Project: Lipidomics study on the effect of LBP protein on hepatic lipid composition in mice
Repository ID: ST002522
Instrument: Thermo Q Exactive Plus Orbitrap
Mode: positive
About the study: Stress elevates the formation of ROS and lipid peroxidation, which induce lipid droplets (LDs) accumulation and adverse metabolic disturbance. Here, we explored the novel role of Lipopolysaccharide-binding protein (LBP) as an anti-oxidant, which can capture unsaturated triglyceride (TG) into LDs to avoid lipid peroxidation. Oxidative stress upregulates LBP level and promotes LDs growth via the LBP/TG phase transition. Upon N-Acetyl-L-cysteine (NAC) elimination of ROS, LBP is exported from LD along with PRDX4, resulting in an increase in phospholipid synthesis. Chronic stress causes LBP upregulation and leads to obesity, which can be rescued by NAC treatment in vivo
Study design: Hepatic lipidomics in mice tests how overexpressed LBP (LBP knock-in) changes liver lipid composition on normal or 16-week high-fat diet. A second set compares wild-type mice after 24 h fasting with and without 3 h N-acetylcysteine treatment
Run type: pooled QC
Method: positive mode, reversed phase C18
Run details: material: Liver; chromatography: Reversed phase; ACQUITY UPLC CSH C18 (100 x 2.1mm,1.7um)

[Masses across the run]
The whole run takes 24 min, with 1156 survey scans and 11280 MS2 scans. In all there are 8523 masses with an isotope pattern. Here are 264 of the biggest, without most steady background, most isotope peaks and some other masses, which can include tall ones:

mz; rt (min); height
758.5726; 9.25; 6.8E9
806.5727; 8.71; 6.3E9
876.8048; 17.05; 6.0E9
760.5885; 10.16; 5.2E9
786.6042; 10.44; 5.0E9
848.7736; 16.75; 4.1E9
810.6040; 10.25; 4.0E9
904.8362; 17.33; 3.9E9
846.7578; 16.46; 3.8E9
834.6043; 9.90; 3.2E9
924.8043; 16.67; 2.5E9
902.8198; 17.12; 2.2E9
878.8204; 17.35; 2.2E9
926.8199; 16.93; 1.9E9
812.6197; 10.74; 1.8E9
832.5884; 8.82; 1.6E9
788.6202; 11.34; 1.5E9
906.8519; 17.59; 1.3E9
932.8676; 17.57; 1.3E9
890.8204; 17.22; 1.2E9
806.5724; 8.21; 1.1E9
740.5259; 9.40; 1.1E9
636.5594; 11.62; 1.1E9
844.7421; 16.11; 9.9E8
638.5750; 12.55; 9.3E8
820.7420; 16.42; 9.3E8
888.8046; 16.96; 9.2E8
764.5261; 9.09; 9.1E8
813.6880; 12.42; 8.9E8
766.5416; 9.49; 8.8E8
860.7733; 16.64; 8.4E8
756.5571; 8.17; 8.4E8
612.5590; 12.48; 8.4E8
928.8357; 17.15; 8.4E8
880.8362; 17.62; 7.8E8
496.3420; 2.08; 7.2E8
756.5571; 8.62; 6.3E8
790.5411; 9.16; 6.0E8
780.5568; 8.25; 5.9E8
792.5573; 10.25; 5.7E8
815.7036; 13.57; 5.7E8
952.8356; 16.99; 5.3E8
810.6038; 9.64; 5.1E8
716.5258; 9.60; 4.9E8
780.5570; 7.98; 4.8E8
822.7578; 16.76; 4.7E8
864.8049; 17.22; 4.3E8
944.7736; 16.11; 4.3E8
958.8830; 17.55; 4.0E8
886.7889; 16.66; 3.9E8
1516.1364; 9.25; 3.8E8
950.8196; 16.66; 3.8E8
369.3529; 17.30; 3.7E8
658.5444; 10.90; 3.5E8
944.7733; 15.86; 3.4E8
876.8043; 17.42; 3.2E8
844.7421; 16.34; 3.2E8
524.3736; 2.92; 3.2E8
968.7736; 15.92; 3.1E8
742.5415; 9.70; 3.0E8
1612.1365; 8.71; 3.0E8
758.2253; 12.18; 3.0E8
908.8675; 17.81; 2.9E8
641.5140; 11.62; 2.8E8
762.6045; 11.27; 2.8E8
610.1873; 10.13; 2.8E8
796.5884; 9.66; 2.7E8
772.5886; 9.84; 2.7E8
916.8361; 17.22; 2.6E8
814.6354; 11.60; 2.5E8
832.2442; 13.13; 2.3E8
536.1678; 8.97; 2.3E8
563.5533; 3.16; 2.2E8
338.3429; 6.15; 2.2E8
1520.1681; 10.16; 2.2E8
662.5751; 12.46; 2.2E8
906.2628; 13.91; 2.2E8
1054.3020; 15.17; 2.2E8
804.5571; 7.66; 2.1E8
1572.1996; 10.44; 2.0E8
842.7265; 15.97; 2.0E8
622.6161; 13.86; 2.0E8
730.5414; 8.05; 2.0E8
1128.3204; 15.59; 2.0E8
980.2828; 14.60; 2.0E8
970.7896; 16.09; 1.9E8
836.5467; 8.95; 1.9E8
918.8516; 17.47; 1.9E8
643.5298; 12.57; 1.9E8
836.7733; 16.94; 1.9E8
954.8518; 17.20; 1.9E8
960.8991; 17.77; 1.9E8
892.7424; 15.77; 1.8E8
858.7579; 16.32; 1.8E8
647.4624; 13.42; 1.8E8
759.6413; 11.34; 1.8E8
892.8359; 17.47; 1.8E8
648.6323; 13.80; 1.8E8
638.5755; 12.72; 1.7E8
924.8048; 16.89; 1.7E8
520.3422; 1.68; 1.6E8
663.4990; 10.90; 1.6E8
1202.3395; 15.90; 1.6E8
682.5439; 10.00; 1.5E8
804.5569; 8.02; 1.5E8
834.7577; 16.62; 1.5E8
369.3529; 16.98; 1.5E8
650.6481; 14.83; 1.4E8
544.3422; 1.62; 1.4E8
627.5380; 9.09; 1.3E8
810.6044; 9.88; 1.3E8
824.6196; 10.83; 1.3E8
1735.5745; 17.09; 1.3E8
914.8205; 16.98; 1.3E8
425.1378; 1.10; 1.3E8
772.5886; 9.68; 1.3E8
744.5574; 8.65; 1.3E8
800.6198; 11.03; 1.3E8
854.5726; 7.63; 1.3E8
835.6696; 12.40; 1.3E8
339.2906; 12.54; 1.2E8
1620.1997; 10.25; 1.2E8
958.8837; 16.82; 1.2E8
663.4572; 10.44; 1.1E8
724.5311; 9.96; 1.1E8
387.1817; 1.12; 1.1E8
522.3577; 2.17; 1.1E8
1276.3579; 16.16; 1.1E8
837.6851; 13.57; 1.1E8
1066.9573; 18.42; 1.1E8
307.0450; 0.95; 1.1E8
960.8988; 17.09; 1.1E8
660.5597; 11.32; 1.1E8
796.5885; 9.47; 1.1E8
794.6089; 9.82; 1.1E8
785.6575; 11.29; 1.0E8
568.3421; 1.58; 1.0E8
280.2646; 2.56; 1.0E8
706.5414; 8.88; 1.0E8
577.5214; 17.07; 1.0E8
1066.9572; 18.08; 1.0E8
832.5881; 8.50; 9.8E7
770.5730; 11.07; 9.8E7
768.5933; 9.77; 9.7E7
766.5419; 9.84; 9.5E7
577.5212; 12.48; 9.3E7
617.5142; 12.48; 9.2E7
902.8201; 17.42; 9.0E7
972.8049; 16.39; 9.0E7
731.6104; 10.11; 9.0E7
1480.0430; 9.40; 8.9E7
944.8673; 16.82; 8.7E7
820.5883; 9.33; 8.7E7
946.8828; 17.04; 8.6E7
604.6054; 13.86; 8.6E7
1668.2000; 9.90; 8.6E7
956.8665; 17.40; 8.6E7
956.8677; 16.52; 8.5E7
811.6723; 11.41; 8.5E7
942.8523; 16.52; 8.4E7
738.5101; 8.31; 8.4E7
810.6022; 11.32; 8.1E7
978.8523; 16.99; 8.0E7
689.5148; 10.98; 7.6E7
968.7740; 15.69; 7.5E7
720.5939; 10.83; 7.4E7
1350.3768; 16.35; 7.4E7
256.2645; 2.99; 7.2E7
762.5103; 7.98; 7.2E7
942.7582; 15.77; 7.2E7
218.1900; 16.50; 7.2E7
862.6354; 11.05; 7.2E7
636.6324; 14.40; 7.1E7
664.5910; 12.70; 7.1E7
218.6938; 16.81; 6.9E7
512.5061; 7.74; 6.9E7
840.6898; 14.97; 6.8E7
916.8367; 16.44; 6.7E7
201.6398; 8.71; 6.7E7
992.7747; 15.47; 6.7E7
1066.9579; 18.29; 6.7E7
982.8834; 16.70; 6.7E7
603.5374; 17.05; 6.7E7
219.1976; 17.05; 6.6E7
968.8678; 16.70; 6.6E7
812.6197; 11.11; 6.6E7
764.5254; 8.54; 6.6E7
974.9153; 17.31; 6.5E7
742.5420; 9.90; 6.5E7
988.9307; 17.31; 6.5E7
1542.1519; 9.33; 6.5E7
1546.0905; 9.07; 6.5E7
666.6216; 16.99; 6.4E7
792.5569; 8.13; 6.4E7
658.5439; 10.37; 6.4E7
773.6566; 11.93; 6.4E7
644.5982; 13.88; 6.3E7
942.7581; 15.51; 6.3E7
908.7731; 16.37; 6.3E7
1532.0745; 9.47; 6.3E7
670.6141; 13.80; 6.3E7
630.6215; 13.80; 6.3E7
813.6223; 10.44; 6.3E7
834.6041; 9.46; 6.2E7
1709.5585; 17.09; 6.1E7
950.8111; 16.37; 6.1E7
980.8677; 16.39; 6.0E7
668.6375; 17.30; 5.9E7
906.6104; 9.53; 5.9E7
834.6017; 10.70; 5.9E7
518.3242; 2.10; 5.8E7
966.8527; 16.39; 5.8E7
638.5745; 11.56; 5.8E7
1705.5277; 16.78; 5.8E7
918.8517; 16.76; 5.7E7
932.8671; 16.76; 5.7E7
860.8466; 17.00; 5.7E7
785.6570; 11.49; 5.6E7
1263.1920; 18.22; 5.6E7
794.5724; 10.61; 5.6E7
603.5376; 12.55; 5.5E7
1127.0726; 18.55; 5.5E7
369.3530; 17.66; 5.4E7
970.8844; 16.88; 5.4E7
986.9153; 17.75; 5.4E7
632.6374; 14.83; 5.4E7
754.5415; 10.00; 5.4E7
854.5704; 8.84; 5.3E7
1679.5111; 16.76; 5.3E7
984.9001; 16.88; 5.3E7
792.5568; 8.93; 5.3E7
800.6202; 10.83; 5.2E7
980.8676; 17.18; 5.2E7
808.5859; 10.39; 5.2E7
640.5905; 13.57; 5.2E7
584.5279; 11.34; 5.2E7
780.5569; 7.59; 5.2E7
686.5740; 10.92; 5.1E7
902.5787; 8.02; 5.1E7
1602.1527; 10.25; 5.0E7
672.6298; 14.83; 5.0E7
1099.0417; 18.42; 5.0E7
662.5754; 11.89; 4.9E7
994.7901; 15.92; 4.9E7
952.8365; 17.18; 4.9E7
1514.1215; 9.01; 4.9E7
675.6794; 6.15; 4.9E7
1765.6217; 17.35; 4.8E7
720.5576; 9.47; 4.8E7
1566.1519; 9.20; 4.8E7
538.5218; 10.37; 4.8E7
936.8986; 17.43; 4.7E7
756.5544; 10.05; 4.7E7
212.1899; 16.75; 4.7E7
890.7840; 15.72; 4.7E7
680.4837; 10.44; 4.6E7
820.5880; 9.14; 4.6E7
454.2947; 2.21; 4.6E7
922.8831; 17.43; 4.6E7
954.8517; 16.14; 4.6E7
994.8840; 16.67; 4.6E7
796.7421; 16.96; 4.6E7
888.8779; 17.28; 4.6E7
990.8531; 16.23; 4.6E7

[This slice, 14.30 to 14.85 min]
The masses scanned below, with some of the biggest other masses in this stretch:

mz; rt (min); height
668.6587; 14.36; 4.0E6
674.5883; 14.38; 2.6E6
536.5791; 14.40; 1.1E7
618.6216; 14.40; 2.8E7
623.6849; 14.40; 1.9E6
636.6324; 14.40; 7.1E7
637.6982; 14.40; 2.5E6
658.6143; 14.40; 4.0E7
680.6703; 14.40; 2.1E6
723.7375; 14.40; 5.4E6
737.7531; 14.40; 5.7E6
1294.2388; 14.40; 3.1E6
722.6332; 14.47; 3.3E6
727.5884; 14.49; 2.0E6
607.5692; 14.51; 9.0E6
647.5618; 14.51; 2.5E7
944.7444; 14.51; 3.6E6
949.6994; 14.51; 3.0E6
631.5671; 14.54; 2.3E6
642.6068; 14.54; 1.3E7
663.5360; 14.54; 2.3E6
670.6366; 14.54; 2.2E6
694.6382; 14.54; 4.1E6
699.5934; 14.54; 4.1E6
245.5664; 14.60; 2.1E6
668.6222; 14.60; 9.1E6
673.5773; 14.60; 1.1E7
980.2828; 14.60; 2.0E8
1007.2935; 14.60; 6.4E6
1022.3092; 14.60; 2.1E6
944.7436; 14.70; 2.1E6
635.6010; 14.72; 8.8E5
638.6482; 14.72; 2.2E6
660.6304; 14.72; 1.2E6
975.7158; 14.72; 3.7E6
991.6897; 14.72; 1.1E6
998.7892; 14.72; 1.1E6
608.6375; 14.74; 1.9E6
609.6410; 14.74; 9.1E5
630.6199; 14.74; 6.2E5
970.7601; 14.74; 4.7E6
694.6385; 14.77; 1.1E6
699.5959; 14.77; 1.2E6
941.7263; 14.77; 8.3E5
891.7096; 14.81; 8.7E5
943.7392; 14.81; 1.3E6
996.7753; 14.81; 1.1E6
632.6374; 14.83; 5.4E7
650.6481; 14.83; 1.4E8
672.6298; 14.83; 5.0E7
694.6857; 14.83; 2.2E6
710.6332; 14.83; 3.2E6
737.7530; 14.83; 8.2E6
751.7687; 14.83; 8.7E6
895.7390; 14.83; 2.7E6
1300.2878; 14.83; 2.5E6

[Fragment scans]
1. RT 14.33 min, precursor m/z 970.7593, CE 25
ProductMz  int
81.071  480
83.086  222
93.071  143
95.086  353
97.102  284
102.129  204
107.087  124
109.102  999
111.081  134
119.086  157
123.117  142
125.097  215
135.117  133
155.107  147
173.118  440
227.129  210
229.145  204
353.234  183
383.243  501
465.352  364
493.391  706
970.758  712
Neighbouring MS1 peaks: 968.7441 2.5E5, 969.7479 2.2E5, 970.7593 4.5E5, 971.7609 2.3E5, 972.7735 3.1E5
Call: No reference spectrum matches. No formula scored well. Fragments with one fitting formula: 125.097 C8H13O+, 123.117 C9H15+, 119.086 C9H11+, 111.081 C7H11O+, 109.102 C8H13+, 107.087 C8H11+, 102.129 C6H16N+, 97.102 C7H13+, 95.086 C7H11+, 93.071 C7H9+, 83.086 C6H11+, 81.071 C6H9+.

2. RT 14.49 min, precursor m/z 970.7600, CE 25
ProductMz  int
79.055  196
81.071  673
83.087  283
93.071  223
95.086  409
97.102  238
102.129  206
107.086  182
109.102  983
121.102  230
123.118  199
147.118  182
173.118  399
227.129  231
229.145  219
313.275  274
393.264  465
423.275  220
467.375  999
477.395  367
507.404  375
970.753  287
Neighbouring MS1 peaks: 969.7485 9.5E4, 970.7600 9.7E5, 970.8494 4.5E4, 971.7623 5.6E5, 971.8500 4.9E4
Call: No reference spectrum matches. No formula scored well. Fragments with one fitting formula: 147.118 C11H15+, 123.118 C9H15+, 109.102 C8H13+, 107.086 C8H11+, 102.129 C6H16N+, 97.102 C7H13+, 95.086 C7H11+, 93.071 C7H9+, 83.087 C6H11+, 81.071 C6H9+, 79.055 C6H7+.

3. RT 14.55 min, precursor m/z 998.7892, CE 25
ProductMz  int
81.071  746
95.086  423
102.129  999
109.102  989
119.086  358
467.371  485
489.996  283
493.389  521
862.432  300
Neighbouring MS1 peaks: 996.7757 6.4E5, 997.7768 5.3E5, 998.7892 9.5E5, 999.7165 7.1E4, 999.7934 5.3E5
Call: A weak lead: Hex2Cer 45:1;O2, C57H109NO13, [M+H-H2O]+.
Assigned peaks: m/z 81.071 C6H9+ | m/z 95.086 C7H11+ | m/z 102.129 C6H16N+ | m/z 109.102 C8H13+ | m/z 119.086 C9H11+ | m/z 467.371 C35H47+

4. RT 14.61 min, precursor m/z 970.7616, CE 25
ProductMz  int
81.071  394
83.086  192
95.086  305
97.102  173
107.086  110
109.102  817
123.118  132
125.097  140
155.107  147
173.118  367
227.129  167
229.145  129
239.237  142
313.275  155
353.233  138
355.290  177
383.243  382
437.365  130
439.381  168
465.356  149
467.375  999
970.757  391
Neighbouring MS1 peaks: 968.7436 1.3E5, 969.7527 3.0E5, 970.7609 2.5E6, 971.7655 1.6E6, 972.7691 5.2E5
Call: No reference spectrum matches. No formula scored well. Fragments with one fitting formula: 125.097 C8H13O+, 123.118 C9H15+, 109.102 C8H13+, 107.086 C8H11+, 97.102 C7H13+, 95.086 C7H11+, 83.086 C6H11+, 81.071 C6H9+.

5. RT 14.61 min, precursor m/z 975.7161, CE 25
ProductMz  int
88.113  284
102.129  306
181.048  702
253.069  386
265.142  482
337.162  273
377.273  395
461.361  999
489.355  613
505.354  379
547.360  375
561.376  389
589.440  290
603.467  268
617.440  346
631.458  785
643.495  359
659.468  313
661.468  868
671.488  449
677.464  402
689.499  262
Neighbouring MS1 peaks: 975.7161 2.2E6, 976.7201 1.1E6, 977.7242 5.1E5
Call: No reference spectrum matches. No formula scored well. Fragments with one fitting formula: 102.129 C6H16N+, 88.113 C5H14N+.

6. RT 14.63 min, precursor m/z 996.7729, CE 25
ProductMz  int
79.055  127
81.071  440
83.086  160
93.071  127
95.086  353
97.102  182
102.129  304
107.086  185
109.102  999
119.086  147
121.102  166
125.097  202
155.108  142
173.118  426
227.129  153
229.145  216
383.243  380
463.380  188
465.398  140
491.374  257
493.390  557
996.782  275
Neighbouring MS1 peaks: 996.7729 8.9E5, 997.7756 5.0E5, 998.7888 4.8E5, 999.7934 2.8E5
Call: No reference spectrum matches. No formula scored well. Fragments with one fitting formula: 155.108 C9H15O2+, 119.086 C9H11+, 109.102 C8H13+, 107.086 C8H11+, 102.129 C6H16N+, 97.102 C7H13+, 95.086 C7H11+, 93.071 C7H9+, 83.086 C6H11+, 81.071 C6H9+, 79.055 C6H7+.

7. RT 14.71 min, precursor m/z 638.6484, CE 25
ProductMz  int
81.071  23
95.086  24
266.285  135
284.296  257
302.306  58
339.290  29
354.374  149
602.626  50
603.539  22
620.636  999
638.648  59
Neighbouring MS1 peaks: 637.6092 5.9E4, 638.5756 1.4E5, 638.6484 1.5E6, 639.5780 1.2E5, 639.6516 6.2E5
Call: The ion is C41H84NO3+.

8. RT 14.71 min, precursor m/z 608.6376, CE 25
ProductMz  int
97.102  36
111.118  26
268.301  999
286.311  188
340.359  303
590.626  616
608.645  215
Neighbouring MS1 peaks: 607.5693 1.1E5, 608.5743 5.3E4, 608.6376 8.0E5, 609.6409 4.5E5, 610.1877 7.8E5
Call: Likely formula C40H81NO2 ([M+H]+, ion C40H82NO2+).

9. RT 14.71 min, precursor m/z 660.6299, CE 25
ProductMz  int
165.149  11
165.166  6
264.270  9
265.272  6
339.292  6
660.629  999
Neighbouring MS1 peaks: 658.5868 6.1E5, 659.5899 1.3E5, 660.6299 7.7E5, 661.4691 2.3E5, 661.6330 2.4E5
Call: Likely the lipid Cer 41:0;O2 (C41H83NO3, [M+Na]+). Another ion of the same compound would help confirm this.
Assigned peaks: m/z 264.270 C18H34N+ | m/z 339.292 C21H39O3+ | m/z 660.629 C41H83NNaO3+ precursor

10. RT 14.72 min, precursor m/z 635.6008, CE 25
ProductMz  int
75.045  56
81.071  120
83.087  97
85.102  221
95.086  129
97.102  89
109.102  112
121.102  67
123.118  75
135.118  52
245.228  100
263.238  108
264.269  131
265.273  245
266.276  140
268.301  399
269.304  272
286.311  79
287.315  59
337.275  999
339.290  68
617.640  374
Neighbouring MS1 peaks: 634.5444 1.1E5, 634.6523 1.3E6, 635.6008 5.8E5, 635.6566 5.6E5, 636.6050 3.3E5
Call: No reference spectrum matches. No formula scored well. Fragments with one fitting formula: 135.118 C10H15+, 123.118 C9H15+, 109.102 C8H13+, 97.102 C7H13+, 95.086 C7H11+, 85.102 C6H13+, 83.087 C6H11+, 81.071 C6H9+, 75.045 C3H7O2+.

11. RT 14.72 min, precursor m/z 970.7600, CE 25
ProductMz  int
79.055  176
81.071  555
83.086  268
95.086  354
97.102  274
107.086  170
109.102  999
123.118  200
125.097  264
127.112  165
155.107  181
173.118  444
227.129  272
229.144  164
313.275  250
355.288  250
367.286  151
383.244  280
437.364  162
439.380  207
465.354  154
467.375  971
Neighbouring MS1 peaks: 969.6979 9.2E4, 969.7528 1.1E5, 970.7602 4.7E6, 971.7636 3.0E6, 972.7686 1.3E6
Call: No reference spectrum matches. No formula scored well. Fragments with one fitting formula: 125.097 C8H13O+, 123.118 C9H15+, 109.102 C8H13+, 107.086 C8H11+, 97.102 C7H13+, 95.086 C7H11+, 83.086 C6H11+, 81.071 C6H9+, 79.055 C6H7+.

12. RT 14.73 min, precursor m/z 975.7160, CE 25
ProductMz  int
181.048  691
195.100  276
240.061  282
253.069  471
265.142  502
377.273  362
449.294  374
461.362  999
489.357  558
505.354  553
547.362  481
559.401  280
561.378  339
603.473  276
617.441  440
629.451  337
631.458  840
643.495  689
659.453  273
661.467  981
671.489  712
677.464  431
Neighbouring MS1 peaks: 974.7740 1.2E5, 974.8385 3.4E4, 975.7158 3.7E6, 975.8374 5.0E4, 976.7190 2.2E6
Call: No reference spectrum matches. No formula scored well.

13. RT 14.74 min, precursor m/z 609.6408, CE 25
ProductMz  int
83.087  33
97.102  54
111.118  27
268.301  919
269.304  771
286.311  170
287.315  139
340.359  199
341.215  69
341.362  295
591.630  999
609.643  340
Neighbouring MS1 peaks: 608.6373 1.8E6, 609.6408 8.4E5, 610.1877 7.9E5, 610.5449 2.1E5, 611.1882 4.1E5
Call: The ion is C40H82NO2+. The selected precursor is its M+1 isotope peak.

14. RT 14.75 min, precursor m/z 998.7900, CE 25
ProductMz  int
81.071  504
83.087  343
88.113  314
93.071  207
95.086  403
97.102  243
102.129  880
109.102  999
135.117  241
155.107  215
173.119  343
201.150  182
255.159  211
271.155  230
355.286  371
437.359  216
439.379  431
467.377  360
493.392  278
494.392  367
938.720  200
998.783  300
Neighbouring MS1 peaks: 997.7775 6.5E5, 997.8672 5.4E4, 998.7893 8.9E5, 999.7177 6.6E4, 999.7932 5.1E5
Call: Ion formula probably C57H108NO12+.
Assigned peaks: m/z 81.071 C6H9+ | m/z 83.087 C6H11+ | m/z 93.071 C7H9+ | m/z 95.086 C7H11+ | m/z 97.102 C7H13+ | m/z 109.102 C8H13+ | m/z 135.117 C10H15+ | m/z 155.107 C9H15O2+ | m/z 173.119 C9H17O3+ | m/z 201.150 C11H21O3+ | m/z 355.286 C21H39O4+ | m/z 467.377 C28H51O5+ | m/z 493.392 C30H53O5+ | m/z 998.783 C57H108NO12+ precursor

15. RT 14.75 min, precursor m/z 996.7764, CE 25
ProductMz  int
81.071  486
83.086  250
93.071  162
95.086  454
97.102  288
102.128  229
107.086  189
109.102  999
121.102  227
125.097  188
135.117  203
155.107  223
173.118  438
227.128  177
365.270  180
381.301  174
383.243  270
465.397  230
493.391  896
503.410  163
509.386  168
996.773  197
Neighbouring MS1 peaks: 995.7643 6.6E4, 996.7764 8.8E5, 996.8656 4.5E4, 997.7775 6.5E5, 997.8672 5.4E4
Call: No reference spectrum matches. No formula scored well. Fragments with one fitting formula: 135.117 C10H15+, 109.102 C8H13+, 107.086 C8H11+, 102.128 C6H16N+, 97.102 C7H13+, 95.086 C7H11+, 93.071 C7H9+, 83.086 C6H11+, 81.071 C6H9+.

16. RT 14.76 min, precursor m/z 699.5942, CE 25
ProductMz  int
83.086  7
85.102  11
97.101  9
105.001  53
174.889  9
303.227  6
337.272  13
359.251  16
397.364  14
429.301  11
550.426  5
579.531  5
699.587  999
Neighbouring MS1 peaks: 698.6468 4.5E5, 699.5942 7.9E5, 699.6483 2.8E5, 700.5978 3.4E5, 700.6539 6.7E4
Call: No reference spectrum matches. No formula scored well. Fragments with one fitting formula: 85.102 C6H13+, 83.086 C6H11+.

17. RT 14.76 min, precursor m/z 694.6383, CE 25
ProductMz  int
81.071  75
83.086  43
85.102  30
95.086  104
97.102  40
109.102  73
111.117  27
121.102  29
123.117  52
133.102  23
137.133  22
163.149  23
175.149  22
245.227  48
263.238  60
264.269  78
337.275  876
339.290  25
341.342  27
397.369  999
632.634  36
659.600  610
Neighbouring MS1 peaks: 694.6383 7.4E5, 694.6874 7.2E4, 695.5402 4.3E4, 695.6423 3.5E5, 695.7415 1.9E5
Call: Level 3: DG 18:2_22:0 | C43H80O5 | [M+NH4]+. Chain lengths come from the fragments; sn-positions and double-bond positions are open.
Assigned peaks: m/z 81.071 C6H9+ | m/z 83.086 C6H11+ | m/z 95.086 C7H11+ | m/z 97.102 C7H13+ | m/z 109.102 C8H13+ | m/z 123.117 C9H15+ | m/z 263.238 C18H31O+ | m/z 397.369 C25H49O3+ | m/z 659.600 C43H79O4+

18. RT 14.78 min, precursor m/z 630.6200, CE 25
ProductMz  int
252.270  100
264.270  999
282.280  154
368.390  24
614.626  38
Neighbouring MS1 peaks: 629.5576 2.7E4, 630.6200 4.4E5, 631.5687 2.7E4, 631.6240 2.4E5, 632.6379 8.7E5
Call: Comes out with scan 8, and together they fit one molecule, C40H81NO2, as [M+H]+ there and [M+Na]+ here. From this scan alone: The ion is C42H80NO2+.

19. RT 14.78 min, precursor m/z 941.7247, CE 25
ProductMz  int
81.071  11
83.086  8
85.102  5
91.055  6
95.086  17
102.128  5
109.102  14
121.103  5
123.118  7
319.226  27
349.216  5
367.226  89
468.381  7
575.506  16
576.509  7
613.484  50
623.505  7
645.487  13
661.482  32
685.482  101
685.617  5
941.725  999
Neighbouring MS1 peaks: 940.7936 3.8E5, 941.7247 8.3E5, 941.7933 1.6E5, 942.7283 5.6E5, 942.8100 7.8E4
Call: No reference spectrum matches. No formula scored well. Fragments with one fitting formula: 123.118 C9H15+, 109.102 C8H13+, 102.128 C6H16N+, 95.086 C7H11+, 91.055 C7H7+, 85.102 C6H13+, 83.086 C6H11+, 81.071 C6H9+.

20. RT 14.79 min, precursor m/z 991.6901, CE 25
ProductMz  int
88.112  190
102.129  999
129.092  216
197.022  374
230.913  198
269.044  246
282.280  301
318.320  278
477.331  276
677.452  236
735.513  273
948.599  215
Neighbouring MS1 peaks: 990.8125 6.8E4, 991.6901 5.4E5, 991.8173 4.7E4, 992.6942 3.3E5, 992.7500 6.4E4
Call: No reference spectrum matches. No formula scored well. Fragments with one fitting formula: 129.092 C7H13O2+, 102.129 C6H16N+, 88.112 C5H14N+.

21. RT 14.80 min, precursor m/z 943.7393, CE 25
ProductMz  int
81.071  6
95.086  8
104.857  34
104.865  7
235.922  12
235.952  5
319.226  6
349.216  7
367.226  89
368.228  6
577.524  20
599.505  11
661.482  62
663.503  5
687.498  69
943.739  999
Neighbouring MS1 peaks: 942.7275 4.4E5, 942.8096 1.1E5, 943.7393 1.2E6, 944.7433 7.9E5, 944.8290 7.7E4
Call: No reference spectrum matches. No formula scored well. Fragments with one fitting formula: 95.086 C7H11+, 81.071 C6H9+.

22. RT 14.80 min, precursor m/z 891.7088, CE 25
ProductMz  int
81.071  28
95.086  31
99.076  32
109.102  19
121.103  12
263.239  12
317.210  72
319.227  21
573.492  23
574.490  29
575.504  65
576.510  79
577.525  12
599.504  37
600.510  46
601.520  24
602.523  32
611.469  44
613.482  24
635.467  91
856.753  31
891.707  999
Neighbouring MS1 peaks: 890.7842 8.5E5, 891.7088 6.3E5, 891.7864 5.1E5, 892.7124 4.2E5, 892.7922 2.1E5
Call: The ion is C55H96NaO7+.

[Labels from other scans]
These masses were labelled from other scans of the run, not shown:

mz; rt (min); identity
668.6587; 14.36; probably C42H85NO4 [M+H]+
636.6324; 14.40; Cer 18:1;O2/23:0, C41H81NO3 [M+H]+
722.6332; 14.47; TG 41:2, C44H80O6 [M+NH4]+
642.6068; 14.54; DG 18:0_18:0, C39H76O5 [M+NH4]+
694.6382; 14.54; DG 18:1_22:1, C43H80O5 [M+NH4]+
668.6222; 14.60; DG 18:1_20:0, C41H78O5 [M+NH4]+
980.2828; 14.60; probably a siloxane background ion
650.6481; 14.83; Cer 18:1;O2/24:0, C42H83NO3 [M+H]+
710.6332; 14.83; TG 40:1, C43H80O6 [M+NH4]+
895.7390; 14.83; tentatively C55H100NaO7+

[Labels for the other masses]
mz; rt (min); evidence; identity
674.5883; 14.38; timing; probably [M+K]+ of the molecule that gives 636.6324 (Cer 18:1;O2/23:0)
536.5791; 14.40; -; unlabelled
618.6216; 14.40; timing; probably [M+H-H2O]+ of the molecule that gives 636.6324 (Cer 18:1;O2/23:0)
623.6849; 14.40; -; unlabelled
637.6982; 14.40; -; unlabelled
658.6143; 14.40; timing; probably [M+Na]+ of the molecule that gives 636.6324 (Cer 18:1;O2/23:0)
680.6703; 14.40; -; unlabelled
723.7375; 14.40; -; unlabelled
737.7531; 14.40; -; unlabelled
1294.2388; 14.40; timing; probably [2M+Na]+ of the molecule that gives 636.6324 (Cer 18:1;O2/23:0)
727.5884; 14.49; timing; probably [M+Na]+ of the molecule that gives 722.6332 (TG 41:2)
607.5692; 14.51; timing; probably [M+H-H2O]+ of the molecule that gives 642.6068 (DG 18:0_18:0)
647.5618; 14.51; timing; probably [M+Na]+ of the molecule that gives 642.6068 (DG 18:0_18:0)
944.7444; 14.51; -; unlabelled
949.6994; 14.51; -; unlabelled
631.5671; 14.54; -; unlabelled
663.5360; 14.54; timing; probably [M+K]+ of the molecule that gives 642.6068 (DG 18:0_18:0)
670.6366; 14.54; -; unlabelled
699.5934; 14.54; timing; probably [M+Na]+ of the molecule that gives 694.6382 (DG 18:1_22:1)
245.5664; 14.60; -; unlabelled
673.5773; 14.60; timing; probably [M+Na]+ of the molecule that gives 668.6222 (DG 18:1_20:0)
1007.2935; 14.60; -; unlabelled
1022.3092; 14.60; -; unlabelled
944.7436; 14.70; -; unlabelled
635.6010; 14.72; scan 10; unlabelled
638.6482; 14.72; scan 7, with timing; probably [M+H]+ of the molecule that gives 660.6304 (likely Cer 41:0;O2)
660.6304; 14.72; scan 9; likely Cer 41:0;O2, C41H83NO3 [M+Na]+
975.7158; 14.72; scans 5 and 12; unlabelled
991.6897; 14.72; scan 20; unlabelled
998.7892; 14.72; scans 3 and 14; tentatively Hex2Cer 45:1;O2, C57H109NO13 [M+H-H2O]+
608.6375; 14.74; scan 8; probably C40H81NO2 [M+H]+
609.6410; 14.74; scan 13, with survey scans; probably an isotope peak of 608.6375
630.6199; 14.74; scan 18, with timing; probably C42H80NO2+, though it may just be [M+Na]+ of the molecule that gives 608.6375 (C40H81NO2)
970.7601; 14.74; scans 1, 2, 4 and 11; unlabelled
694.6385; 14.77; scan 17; DG 18:2_22:0, C43H80O5 [M+NH4]+
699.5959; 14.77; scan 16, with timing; probably [M+Na]+ of the molecule that gives 694.6385 (DG 18:2_22:0)
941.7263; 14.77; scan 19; unlabelled
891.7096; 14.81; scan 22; probably C55H96NaO7+
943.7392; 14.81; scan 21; unlabelled
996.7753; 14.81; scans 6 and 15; unlabelled
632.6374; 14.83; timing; probably [M+H-H2O]+ of the molecule that gives 650.6481 (Cer 18:1;O2/24:0)
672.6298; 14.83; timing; probably [M+Na]+ of the molecule that gives 650.6481 (Cer 18:1;O2/24:0)
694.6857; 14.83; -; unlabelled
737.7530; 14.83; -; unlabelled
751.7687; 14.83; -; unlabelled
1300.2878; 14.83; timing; probably [2M+H]+ of the molecule that gives 650.6481 (Cer 18:1;O2/24:0)

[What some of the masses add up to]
- At 14.40 min, 5 masses probably come from one molecule, Cer 18:1;O2/23:0 (C41H81NO3): 636.6324 [M+H]+, 658.6143 [M+Na]+, 674.5883 [M+K]+, 618.6216 [M+H-H2O]+ and 1294.2388 [2M+Na]+.
- At 14.47 min, 2 masses probably come from one molecule, TG 41:2 (C44H80O6): 722.6332 [M+NH4]+ and 727.5884 [M+Na]+.
- At 14.54 min, 4 masses probably come from one molecule, DG 18:0_18:0 (C39H76O5): 642.6068 [M+NH4]+, 647.5618 [M+Na]+, 663.5360 [M+K]+ and 607.5692 [M+H-H2O]+.
- At 14.54 min, 2 masses probably come from one molecule, DG 18:1_22:1 (C43H80O5): 694.6382 [M+NH4]+ and 699.5934 [M+Na]+.
- At 14.60 min, 2 masses probably come from one molecule, DG 18:1_20:0 (C41H78O5): 668.6222 [M+NH4]+ and 673.5773 [M+Na]+.
- At 14.72 min, 2 masses probably come from one molecule, likely Cer 41:0;O2 (C41H83NO3): 660.6304 [M+Na]+ and 638.6482 [M+H]+.
- At 14.77 min, 2 masses probably come from one molecule, DG 18:2_22:0 (C43H80O5): 694.6385 [M+NH4]+ and 699.5959 [M+Na]+.
- At 14.83 min, 4 masses probably come from one molecule, Cer 18:1;O2/24:0 (C42H83NO3): 650.6481 [M+H]+, 672.6298 [M+Na]+, 632.6374 [M+H-H2O]+ and 1300.2878 [2M+H]+.